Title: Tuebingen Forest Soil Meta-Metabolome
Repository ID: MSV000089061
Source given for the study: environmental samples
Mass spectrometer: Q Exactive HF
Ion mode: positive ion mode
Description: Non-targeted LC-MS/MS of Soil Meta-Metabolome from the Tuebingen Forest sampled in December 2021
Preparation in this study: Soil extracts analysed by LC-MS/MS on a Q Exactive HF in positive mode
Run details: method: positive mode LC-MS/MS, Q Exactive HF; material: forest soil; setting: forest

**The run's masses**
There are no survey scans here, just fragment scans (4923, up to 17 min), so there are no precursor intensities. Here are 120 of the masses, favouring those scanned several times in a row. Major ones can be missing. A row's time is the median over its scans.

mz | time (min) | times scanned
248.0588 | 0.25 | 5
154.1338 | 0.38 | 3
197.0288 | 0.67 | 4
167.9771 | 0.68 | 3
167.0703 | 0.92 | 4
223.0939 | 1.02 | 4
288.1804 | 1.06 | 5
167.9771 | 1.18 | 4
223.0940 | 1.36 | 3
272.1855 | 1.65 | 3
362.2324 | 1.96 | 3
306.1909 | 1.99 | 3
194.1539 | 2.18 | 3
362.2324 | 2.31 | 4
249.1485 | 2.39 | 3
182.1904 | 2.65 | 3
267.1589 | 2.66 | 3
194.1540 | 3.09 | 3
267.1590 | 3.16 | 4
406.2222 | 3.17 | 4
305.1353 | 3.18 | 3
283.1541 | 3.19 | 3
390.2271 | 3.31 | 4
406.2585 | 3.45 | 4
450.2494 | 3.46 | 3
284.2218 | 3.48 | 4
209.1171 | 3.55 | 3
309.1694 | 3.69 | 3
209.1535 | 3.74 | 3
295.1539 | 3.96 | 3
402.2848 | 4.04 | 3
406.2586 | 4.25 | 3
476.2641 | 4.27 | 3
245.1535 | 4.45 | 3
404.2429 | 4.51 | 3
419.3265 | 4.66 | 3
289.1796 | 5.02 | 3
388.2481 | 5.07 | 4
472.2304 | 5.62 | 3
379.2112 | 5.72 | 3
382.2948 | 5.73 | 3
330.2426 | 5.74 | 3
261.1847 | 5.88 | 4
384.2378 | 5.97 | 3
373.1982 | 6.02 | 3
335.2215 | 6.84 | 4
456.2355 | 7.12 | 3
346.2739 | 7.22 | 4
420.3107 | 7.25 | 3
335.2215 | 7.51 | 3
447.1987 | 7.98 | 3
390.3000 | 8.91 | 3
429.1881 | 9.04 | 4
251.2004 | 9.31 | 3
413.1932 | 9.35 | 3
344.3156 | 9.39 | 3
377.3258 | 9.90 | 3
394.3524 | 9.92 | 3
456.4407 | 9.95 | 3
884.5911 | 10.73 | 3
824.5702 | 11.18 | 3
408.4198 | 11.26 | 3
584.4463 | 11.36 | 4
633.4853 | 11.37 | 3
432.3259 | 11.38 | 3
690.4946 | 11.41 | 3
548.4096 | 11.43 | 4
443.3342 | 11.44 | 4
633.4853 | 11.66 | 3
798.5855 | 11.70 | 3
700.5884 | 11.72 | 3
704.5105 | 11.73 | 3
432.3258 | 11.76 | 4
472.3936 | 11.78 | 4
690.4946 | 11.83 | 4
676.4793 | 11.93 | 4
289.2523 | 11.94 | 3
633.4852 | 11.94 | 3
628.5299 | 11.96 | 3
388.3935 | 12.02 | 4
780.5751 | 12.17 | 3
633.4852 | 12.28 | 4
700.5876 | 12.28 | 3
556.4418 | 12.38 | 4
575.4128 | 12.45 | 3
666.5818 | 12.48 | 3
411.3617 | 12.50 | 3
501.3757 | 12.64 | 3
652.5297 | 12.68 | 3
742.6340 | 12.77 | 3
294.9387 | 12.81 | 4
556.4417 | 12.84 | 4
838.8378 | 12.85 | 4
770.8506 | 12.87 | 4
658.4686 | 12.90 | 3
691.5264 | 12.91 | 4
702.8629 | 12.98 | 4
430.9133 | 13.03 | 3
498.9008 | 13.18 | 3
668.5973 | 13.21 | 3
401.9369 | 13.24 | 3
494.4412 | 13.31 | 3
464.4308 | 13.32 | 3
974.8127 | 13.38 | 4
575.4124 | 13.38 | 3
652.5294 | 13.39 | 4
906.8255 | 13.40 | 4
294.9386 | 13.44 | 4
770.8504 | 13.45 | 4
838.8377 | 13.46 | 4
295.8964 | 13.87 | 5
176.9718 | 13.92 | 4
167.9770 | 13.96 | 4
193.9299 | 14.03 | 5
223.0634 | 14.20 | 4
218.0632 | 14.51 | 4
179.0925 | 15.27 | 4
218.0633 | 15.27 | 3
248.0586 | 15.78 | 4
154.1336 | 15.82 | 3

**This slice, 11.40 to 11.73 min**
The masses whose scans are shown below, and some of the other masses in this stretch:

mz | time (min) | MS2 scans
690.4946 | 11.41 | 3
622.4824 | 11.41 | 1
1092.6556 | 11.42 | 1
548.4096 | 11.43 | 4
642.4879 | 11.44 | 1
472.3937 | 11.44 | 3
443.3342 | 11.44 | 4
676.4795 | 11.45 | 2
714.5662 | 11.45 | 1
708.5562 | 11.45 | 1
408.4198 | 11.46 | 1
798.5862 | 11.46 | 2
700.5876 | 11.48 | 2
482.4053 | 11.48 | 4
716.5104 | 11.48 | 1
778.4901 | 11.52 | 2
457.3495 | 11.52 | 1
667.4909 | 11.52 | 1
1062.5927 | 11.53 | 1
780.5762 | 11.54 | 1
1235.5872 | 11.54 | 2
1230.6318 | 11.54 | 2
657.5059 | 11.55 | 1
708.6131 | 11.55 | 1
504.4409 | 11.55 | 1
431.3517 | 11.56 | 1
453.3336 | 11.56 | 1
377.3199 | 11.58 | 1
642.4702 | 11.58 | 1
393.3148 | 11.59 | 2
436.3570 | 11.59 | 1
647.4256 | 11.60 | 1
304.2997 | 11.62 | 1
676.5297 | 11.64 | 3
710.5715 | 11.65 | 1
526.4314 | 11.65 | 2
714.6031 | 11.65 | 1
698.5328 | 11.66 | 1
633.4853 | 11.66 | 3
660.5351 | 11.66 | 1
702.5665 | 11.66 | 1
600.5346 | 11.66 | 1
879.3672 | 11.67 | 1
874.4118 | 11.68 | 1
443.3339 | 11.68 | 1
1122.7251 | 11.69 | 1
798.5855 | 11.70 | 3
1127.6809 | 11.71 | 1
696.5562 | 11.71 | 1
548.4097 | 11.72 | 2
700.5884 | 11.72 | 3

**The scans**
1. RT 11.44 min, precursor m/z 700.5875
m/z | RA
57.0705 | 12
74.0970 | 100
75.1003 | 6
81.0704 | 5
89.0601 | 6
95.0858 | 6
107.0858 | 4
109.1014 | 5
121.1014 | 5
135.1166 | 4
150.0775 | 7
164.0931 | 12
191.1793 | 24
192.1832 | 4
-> Fragments with one fitting formula: 164.0931 C7H10N5+, 150.0775 C6H8N5+, 95.0858 C7H11+, 89.0601 C4H9O2+, 81.0704 C6H9+, 74.0970 C4H12N+. No confident formula. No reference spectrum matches.

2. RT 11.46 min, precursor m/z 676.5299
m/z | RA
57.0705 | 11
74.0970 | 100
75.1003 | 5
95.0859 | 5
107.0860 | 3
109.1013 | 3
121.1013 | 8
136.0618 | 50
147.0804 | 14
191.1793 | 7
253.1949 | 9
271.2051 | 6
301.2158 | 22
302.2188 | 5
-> Best ion formula, uncertain: C44H70NO4+.
Assigned peaks:
  57.0705 C4H9+
  95.0859 C7H11+
  191.1793 C14H23+
  253.1949 C19H25+
  271.2051 C19H27O+
  301.2158 C20H29O2+

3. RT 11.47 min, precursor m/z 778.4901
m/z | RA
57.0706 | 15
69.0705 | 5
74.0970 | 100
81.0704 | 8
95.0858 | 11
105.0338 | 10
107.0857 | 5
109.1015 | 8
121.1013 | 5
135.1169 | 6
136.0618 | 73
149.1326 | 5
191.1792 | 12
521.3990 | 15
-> Fragments with one fitting formula: 149.1326 C11H17+, 136.0618 C5H6N5+, 109.1015 C8H13+, 107.0857 C8H11+, 95.0858 C7H11+, 81.0704 C6H9+, 74.0970 C4H12N+. Possible markers: 136.0618 (protonated adenine). No confident formula. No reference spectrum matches.

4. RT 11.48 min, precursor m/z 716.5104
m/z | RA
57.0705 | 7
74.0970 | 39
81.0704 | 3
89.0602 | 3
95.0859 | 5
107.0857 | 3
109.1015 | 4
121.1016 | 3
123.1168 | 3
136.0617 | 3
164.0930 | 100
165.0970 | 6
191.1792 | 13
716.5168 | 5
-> Fragments with one fitting formula: 164.0930 C7H10N5+, 74.0970 C4H12N+. No confident formula. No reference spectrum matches.

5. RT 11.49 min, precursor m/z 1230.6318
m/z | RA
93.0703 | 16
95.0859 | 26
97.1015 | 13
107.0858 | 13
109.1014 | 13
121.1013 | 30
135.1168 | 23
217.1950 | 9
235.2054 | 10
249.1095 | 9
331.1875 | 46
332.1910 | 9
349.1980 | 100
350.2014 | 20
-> Fragments with one fitting formula: 109.1014 C8H13+, 107.0858 C8H11+, 97.1015 C7H13+, 95.0859 C7H11+, 93.0703 C7H9+. No confident formula. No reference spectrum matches.

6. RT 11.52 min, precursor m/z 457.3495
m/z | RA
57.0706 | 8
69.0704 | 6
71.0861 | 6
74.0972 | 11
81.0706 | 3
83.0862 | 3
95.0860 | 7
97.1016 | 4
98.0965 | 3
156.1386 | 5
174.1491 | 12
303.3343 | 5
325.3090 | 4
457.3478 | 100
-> Mass differences fit C5H8O4 to 325.3090. Fragments with one fitting formula: 174.1491 C9H20NO2+, 156.1386 C9H18NO+, 98.0965 C6H12N+, 97.1016 C7H13+, 95.0860 C7H11+, 69.0704 C5H9+. No confident formula. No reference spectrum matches.

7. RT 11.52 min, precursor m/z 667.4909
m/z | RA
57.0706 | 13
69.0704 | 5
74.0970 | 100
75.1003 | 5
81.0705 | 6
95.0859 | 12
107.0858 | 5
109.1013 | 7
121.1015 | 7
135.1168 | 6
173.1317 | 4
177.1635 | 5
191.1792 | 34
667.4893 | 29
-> Fragments with one fitting formula: 109.1013 C8H13+, 107.0858 C8H11+, 95.0859 C7H11+, 81.0705 C6H9+, 74.0970 C4H12N+, 69.0704 C5H9+. No confident formula. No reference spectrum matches.

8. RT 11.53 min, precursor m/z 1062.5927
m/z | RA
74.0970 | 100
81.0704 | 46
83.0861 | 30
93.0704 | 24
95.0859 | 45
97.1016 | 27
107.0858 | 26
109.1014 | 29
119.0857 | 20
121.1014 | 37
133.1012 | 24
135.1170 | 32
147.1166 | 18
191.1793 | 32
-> Fragments with one fitting formula: 119.0857 C9H11+, 109.1014 C8H13+, 107.0858 C8H11+, 97.1016 C7H13+, 95.0859 C7H11+, 93.0704 C7H9+, 83.0861 C6H11+, 81.0704 C6H9+, 74.0970 C4H12N+. No confident formula. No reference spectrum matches.

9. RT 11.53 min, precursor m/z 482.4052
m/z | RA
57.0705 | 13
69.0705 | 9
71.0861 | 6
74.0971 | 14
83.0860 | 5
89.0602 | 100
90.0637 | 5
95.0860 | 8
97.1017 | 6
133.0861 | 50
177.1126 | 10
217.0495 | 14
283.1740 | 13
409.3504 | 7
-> Likely formula C25H52O7 ([M+NH4]+, ion C25H56NO7+).
Assigned peaks:
  57.0705 C4H9+
  69.0705 C5H9+
  71.0861 C5H11+
  83.0860 C6H11+
  95.0860 C7H11+
  97.1017 C7H13+
Ranked candidates for C25H52O7 [M+NH4]+:
  CCCCCCCCCCCCCOCCOCCOCCOCCOCCOCCO, p=0.21
  CCCCCCCCCCCC(C)OCCOCCOCCOCCOCCOCCO (in silico), p=0.12
  CC(C)CCCCCCCCCCOCCOCCOCCOCCOCCOCCO, p=0.03
  other, p=0.64

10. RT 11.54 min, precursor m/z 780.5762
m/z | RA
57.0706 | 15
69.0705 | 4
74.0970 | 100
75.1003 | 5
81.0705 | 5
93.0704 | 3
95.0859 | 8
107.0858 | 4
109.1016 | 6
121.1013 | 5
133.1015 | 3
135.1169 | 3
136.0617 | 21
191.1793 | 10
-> Fragments with one fitting formula: 136.0617 C5H6N5+, 109.1016 C8H13+, 95.0859 C7H11+, 74.0970 C4H12N+. Possible markers: 136.0617 (protonated adenine). No confident formula. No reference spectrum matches.

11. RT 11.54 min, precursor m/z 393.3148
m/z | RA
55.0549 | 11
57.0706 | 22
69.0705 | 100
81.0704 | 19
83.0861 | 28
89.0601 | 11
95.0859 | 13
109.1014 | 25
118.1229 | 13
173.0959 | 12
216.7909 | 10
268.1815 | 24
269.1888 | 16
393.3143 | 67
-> Tentatively Ergosta-4,6,8(14),22-tetraen-3-one, CC(C)C(C)C=CC(C)C1CCC2=C3C=CC4=CC(=O)CCC4(C)C3CCC21C (C28H40O, [M+H]+).
Assigned peaks:
  55.0549 C4H7+
  57.0706 C4H9+
  69.0705 C5H9+
  81.0704 C6H9+
  83.0861 C6H11+
  95.0859 C7H11+
  109.1014 C8H13+
  173.0959 C12H13O+
  393.3143 precursor
Ranked candidates for C28H40O [M+H]+:
  Ergosta-4,6,8(14),22-tetraen-3-one, CC(C)C(C)C=CC(C)C1CCC2=C3C=CC4=CC(=O)CCC4(C)C3CCC21C, p=0.60
  other, p=0.40

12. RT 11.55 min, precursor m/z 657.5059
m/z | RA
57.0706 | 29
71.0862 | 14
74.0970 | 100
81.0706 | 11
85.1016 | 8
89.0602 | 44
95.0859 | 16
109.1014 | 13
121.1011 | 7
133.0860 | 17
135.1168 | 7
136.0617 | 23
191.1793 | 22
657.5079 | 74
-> Fragments with one fitting formula: 136.0617 C5H6N5+, 109.1014 C8H13+, 95.0859 C7H11+, 89.0602 C4H9O2+, 85.1016 C6H13+, 74.0970 C4H12N+. Possible markers: 136.0617 (protonated adenine), 89.0602 (polyethylene glycol unit). No confident formula. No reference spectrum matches.

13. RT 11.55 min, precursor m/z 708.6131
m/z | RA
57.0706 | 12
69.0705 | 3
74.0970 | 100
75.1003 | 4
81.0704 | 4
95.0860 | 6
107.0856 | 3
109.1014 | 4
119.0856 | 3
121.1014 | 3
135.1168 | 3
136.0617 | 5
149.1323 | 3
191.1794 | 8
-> Tentative formulas, best first: C43H82NO6+ 0.82. Under C43H82NO6+: assigned ions: 191.1794 C14H23+, 109.1014 C8H13+, 95.0860 C7H11+, 57.0706 C4H9+. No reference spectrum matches.

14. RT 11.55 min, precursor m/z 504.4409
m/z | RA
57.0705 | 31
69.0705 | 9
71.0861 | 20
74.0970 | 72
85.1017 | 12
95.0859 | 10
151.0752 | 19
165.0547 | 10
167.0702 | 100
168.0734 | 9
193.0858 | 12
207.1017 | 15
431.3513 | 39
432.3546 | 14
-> Best ion formula, uncertain: C32H58NO3+.
Assigned peaks:
  57.0705 C4H9+
  69.0705 C5H9+
  71.0861 C5H11+
  74.0970 C4H12N+
  85.1017 C6H13+
  95.0859 C7H11+
  151.0752 C9H11O2+
  165.0547 C9H9O3+
  167.0702 C9H11O3+
  193.0858 C11H13O3+
  207.1017 C12H15O3+

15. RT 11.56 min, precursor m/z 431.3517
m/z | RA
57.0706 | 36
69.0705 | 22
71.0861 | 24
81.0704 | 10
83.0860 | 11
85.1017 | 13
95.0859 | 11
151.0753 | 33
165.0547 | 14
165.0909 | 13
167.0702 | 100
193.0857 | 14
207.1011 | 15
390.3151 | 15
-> Likely formula C28H46O3 ([M+H]+, ion C28H47O3+).
Assigned peaks:
  57.0706 C4H9+
  69.0705 C5H9+
  71.0861 C5H11+
  81.0704 C6H9+
  83.0860 C6H11+
  85.1017 C6H13+
  95.0859 C7H11+
  151.0753 C9H11O2+
  165.0547 C9H9O3+
  165.0909 C10H13O2+
  167.0702 C9H11O3+
  193.0857 C11H13O3+
  207.1011 C12H15O3+
Ranked candidates for C28H46O3 [M+H]+:
  CC(=CCC1=C(O)C(C)=C(C)C(=O)C1=O)CCCC(C)CCCC(C)CCCC(C)C, p=0.25
  CC1=C(C)C2=C(CCC(C)(CCCC(C)CCCC(C)CCCC(C)C)O2)C(=O)C1=O, p=0.19
  2-hexadecyl-2,7,8-trimethyl-3,4-dihydrochromene-5,6-dione, CCCCCCCCCCCCCCCCC1(C)CCC2=C(O1)C(C)=C(C)C(=O)C2=O, p=0.03
  other, p=0.53

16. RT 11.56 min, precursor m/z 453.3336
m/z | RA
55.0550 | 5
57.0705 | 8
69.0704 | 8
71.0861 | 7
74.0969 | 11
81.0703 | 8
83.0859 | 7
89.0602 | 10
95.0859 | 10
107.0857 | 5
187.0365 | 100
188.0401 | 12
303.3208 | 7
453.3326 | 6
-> Comes out with scan 15, and the two masses fit one molecule, C28H46O3, as [M+H]+ there and [M+Na]+ here. That would make the ion C28H46NaO3+.
Assigned peaks:
  55.0550 C4H7+
  57.0705 C4H9+
  69.0704 C5H9+
  71.0861 C5H11+
  81.0703 C6H9+
  83.0859 C6H11+
  95.0859 C7H11+
  107.0857 C8H11+
  187.0365 C9H8NaO3+
  453.3326 precursor

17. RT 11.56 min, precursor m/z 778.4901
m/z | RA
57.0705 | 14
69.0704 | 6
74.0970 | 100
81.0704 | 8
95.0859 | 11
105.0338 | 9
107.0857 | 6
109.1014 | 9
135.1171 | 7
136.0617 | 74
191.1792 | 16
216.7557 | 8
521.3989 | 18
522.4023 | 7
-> Fragments with one fitting formula: 136.0617 C5H6N5+, 109.1014 C8H13+, 107.0857 C8H11+, 95.0859 C7H11+, 81.0704 C6H9+, 74.0970 C4H12N+, 69.0704 C5H9+. Possible markers: 136.0617 (protonated adenine). No confident formula. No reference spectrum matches.

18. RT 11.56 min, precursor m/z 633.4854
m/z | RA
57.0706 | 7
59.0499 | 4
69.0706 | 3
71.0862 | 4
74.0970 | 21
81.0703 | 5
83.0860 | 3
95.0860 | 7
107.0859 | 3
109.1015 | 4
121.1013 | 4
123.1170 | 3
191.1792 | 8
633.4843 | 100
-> Likely formula C40H66O4 ([M+Na]+, ion C40H66NaO4+). Another ion of the same compound would help confirm this.
Assigned peaks:
  57.0706 C4H9+
  59.0499 C3H7O+
  69.0706 C5H9+
  71.0862 C5H11+
  81.0703 C6H9+
  83.0860 C6H11+
  95.0860 C7H11+
  107.0859 C8H11+
  109.1015 C8H13+
  191.1792 C14H23+
  633.4843 precursor

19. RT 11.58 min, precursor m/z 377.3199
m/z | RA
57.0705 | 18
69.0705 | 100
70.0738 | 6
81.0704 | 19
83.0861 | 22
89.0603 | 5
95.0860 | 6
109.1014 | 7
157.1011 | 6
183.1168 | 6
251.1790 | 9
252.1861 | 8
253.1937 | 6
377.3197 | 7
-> Likely formula C28H44O2 ([M+H-2H2O]+, ion C28H41+). Likely class: Steroids and steroid derivatives.
Assigned peaks:
  57.0705 C4H9+
  69.0705 C5H9+
  81.0704 C6H9+
  83.0861 C6H11+
  95.0860 C7H11+
  109.1014 C8H13+
  183.1168 C14H15+ (loss of C14H26)
  251.1790 C19H23+ (loss of C9H18)
  377.3197 precursor
Ranked candidates for C28H44O2 [M+H-2H2O]+:
  5,6-Epoxyergosterol, CC(C)C(C)C=CC(C)C1CCC2C3=CC4OC45CC(O)CCC5(C)C3CCC21C, p=0.10
  CC(C)C(C)C=CC(C)C1CCC2C3=CCC4(O)CC(O)CCC4(C)C3=CCC21C (in silico), p=0.04
  CC(C)C(C)C=CC(C)C1CCC2C3=CC(O)C4=CC(O)CCC4(C)C3CCC21C (in silico), p=0.04
  other, p=0.82

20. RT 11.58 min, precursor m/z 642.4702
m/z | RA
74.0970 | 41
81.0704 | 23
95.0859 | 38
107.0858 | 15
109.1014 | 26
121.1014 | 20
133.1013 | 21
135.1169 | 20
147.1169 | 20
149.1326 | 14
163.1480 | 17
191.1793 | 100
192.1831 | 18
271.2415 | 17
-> Fragments with one fitting formula: 163.1480 C12H19+, 149.1326 C11H17+, 109.1014 C8H13+, 107.0858 C8H11+, 95.0859 C7H11+, 81.0704 C6H9+, 74.0970 C4H12N+. Tentative formulas, best first: C32H69NO9P+ 0.28. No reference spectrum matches.

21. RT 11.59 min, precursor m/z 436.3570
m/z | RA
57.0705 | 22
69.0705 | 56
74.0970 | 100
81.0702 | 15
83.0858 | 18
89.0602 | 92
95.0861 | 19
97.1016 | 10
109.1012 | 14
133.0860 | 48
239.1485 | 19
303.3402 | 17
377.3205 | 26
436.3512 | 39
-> Best ion formula, uncertain: C30H46NO+. Another ion of the same compound would help confirm this.
Assigned peaks:
  57.0705 C4H9+
  69.0705 C5H9+
  74.0970 C4H12N+
  81.0702 C6H9+
  83.0858 C6H11+
  95.0861 C7H11+
  97.1016 C7H13+
  109.1012 C8H13+
  377.3205 C28H41+ (loss of C2H5NO)

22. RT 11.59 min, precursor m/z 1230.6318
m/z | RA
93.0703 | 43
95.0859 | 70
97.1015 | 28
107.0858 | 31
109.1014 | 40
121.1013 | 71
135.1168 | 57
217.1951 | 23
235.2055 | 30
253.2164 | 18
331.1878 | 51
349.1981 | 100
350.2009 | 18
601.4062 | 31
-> Fragments with one fitting formula: 109.1014 C8H13+, 107.0858 C8H11+, 97.1015 C7H13+, 95.0859 C7H11+, 93.0703 C7H9+. No confident formula. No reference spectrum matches.

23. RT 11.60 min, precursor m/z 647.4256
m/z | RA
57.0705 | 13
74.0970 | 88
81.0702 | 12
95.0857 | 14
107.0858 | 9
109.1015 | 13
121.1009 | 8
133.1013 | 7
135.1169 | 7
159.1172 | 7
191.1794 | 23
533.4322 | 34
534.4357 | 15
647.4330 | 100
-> Fragments with one fitting formula: 109.1015 C8H13+, 107.0858 C8H11+, 95.0857 C7H11+, 81.0702 C6H9+, 74.0970 C4H12N+. Tentative formulas, best first: C36H59N2O8+ 0.41. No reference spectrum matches.

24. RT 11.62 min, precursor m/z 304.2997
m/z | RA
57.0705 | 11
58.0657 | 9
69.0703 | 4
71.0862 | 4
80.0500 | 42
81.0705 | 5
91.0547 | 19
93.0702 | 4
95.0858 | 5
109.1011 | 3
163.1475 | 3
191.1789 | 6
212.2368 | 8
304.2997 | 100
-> Tentatively Benzododecinium, CCCCCCCCCCCC[N+](C)(C)Cc1ccccc1 or a related isomer (C21H38N, [M]+).
Assigned peaks:
  57.0705 C4H9+
  58.0657 C3H8N+
  69.0703 C5H9+
  71.0862 C5H11+
  80.0500 C5H6N+
  81.0705 C6H9+
  91.0547 C7H7+
  93.0702 C7H9+
  95.0858 C7H11+
  109.1011 C8H13+ (loss of C13H25N)
  163.1475 C12H19+ (loss of C9H19N)
  191.1789 C14H23+ (loss of C7H15N)
  212.2368 C14H30N+ (loss of C7H8)
  304.2997 precursor

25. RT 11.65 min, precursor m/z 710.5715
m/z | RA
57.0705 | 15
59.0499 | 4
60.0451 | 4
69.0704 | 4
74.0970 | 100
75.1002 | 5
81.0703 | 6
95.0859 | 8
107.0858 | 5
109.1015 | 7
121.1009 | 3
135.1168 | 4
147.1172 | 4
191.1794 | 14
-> Tentative formulas, best first: C45H76NO5+ 0.80. Under C45H76NO5+: assigned ions: 191.1794 C14H23+, 109.1015 C8H13+, 107.0858 C8H11+, 95.0859 C7H11+, 81.0703 C6H9+, 69.0704 C5H9+, 57.0705 C4H9+. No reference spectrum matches.

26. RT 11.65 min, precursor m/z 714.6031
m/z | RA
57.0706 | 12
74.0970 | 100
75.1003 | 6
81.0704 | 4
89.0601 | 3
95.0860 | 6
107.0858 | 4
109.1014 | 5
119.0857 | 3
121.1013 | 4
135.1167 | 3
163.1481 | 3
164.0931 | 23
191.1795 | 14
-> Tentative formulas, best first: C45H80NO5+ 0.66. Under C45H80NO5+: peaks explained: 191.1795 C14H23+, 109.1014 C8H13+, 95.0860 C7H11+, 57.0706 C4H9+. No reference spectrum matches.

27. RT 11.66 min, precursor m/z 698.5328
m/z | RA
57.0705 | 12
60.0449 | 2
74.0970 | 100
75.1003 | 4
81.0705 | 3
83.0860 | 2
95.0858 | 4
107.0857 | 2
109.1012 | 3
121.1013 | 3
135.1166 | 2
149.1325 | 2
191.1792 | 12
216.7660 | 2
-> Tentative formulas, best first: C36H77NO9P+ 0.57. If right, neutral C36H76NO9P, [M+H]+. Under C36H77NO9P+: assigned ions: 191.1792 C14H23+, 95.0858 C7H11+, 74.0970 C4H12N+, 57.0705 C4H9+. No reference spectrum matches.

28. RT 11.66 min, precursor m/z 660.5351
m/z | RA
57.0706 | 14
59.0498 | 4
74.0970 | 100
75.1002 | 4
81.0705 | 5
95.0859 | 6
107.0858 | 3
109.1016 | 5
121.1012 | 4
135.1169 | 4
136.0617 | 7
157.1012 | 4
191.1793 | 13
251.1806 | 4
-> Tentative formulas, best first: C44H70NO3+ 0.75. Under C44H70NO3+: assigned ions: 191.1793 C14H23+, 109.1016 C8H13+, 95.0859 C7H11+, 81.0705 C6H9+, 57.0706 C4H9+. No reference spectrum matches.

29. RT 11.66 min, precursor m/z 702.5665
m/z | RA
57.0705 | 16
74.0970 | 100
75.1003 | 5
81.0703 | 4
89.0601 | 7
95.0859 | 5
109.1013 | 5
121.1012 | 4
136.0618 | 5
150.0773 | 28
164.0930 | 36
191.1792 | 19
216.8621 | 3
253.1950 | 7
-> Best ion formula, uncertain: C43H76NO6+.
Assigned peaks:
  57.0705 C4H9+
  95.0859 C7H11+
  109.1013 C8H13+
  150.0773 C5H12NO4+
  191.1792 C14H23+
  253.1950 C19H25+

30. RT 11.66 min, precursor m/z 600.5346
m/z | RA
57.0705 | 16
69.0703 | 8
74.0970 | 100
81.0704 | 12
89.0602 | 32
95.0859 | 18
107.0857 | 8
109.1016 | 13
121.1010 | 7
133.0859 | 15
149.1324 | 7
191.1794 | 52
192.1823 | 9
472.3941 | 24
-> Fragments with one fitting formula: 149.1324 C11H17+, 109.1016 C8H13+, 107.0857 C8H11+, 95.0859 C7H11+, 89.0602 C4H9O2+, 81.0704 C6H9+, 74.0970 C4H12N+, 69.0703 C5H9+. Possible markers: 89.0602 (polyethylene glycol unit). No confident formula. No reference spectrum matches.

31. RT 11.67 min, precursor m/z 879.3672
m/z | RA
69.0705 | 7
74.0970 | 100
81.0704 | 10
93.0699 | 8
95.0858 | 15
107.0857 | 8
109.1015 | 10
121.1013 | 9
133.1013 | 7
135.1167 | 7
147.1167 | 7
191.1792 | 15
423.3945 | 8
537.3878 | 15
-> Fragments with one fitting formula: 109.1015 C8H13+, 107.0857 C8H11+, 95.0858 C7H11+, 93.0699 C7H9+, 81.0704 C6H9+, 74.0970 C4H12N+, 69.0705 C5H9+. No confident formula. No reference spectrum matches.

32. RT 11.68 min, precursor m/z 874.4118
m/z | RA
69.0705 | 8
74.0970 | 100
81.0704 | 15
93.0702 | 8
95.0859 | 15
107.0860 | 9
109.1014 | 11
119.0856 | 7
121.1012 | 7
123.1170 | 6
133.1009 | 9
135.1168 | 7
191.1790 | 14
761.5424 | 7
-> Fragments with one fitting formula: 119.0856 C9H11+, 109.1014 C8H13+, 107.0860 C8H11+, 95.0859 C7H11+, 93.0702 C7H9+, 81.0704 C6H9+, 74.0970 C4H12N+. No confident formula. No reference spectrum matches.

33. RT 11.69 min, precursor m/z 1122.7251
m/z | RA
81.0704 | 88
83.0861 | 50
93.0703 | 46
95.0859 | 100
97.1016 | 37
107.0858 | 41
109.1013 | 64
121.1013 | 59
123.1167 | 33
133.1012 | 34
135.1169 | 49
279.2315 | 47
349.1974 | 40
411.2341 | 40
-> Fragments with one fitting formula: 109.1013 C8H13+, 107.0858 C8H11+, 97.1016 C7H13+, 95.0859 C7H11+, 93.0703 C7H9+, 83.0861 C6H11+, 81.0704 C6H9+. No confident formula. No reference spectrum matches.

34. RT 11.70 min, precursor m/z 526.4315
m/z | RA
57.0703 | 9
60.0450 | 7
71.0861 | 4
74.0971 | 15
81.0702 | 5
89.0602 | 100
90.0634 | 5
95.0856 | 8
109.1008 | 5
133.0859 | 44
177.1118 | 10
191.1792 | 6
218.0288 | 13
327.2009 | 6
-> Best ion formula, uncertain: C27H60NO8+.
Assigned peaks:
  57.0703 C4H9+
  71.0861 C5H11+
  81.0702 C6H9+
  95.0856 C7H11+
  109.1008 C8H13+
  191.1792 C14H23+
  327.2009 C14H31O8+ (loss of C13H29N)
Ranked candidates for C27H56O8 [M+NH4]+:
  CCCCCCCCCCCCCOCCOCCOCCOCCOCCOCCOCCO, p=0.24
  CC(C)CCCCCCCCCCOCCOCCOCCOCCOCCOCCOCCO, p=0.03
  CCCCCCCCCCCC(C)OCCOCCOCCOCCOCCOCCOCCO (in silico), p=0.03
  other, p=0.70

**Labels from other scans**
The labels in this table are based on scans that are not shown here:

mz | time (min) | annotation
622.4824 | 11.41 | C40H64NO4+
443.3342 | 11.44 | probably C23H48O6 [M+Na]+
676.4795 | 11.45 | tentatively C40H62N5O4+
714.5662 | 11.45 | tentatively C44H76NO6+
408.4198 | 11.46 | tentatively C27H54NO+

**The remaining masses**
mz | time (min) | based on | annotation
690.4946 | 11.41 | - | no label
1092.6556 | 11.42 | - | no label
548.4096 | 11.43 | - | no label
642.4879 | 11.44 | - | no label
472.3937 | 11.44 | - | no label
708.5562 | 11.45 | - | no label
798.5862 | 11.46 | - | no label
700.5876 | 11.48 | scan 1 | no label
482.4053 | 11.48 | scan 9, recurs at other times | probably C25H52O7 [M+NH4]+ (perhaps background, or a peak's tail)
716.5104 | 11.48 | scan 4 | no label
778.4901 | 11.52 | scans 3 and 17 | no label
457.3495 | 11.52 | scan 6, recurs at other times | no label (perhaps background, or a peak's tail)
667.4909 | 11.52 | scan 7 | no label
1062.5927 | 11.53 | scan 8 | no label
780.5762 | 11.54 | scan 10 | no label
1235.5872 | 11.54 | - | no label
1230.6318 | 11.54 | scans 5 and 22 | no label
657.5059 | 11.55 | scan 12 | no label
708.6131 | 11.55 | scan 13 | no label
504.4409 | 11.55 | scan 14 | tentatively C32H58NO3+
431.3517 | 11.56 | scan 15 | probably C28H46O3 [M+H]+
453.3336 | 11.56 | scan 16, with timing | probably [M+Na]+ of the molecule that gives 431.3517 (C28H46O3)
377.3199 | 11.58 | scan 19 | probably C28H44O2 [M+H-2H2O]+
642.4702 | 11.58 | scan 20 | no label
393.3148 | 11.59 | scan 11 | tentatively Ergosta-4,6,8(14),22-tetraen-3-one, C28H40O [M+H]+
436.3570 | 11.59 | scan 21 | tentatively C30H46NO+
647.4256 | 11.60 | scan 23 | no label
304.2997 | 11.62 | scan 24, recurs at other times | tentatively Benzododecinium or an isomer, C21H38N [M]+, usually a lab contaminant (perhaps background, or a peak's tail)
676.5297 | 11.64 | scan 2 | tentatively C44H70NO4+
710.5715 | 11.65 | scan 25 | no label
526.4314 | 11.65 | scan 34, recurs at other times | tentatively C27H60NO8+ (perhaps background, or a peak's tail)
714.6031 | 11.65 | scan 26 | no label
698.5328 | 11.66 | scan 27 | no label
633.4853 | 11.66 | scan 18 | probably C40H66O4 [M+Na]+
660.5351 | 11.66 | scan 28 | no label
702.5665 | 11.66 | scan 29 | tentatively C43H76NO6+
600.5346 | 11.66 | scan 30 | no label
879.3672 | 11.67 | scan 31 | no label
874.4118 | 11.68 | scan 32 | no label
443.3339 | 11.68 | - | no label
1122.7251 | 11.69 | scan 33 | no label
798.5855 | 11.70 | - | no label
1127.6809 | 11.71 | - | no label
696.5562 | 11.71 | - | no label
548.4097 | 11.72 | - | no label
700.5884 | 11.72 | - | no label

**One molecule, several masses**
- At 11.56 min, 2 masses probably come from one molecule, C28H46O3: 431.3517 [M+H]+ and 453.3336 [M+Na]+.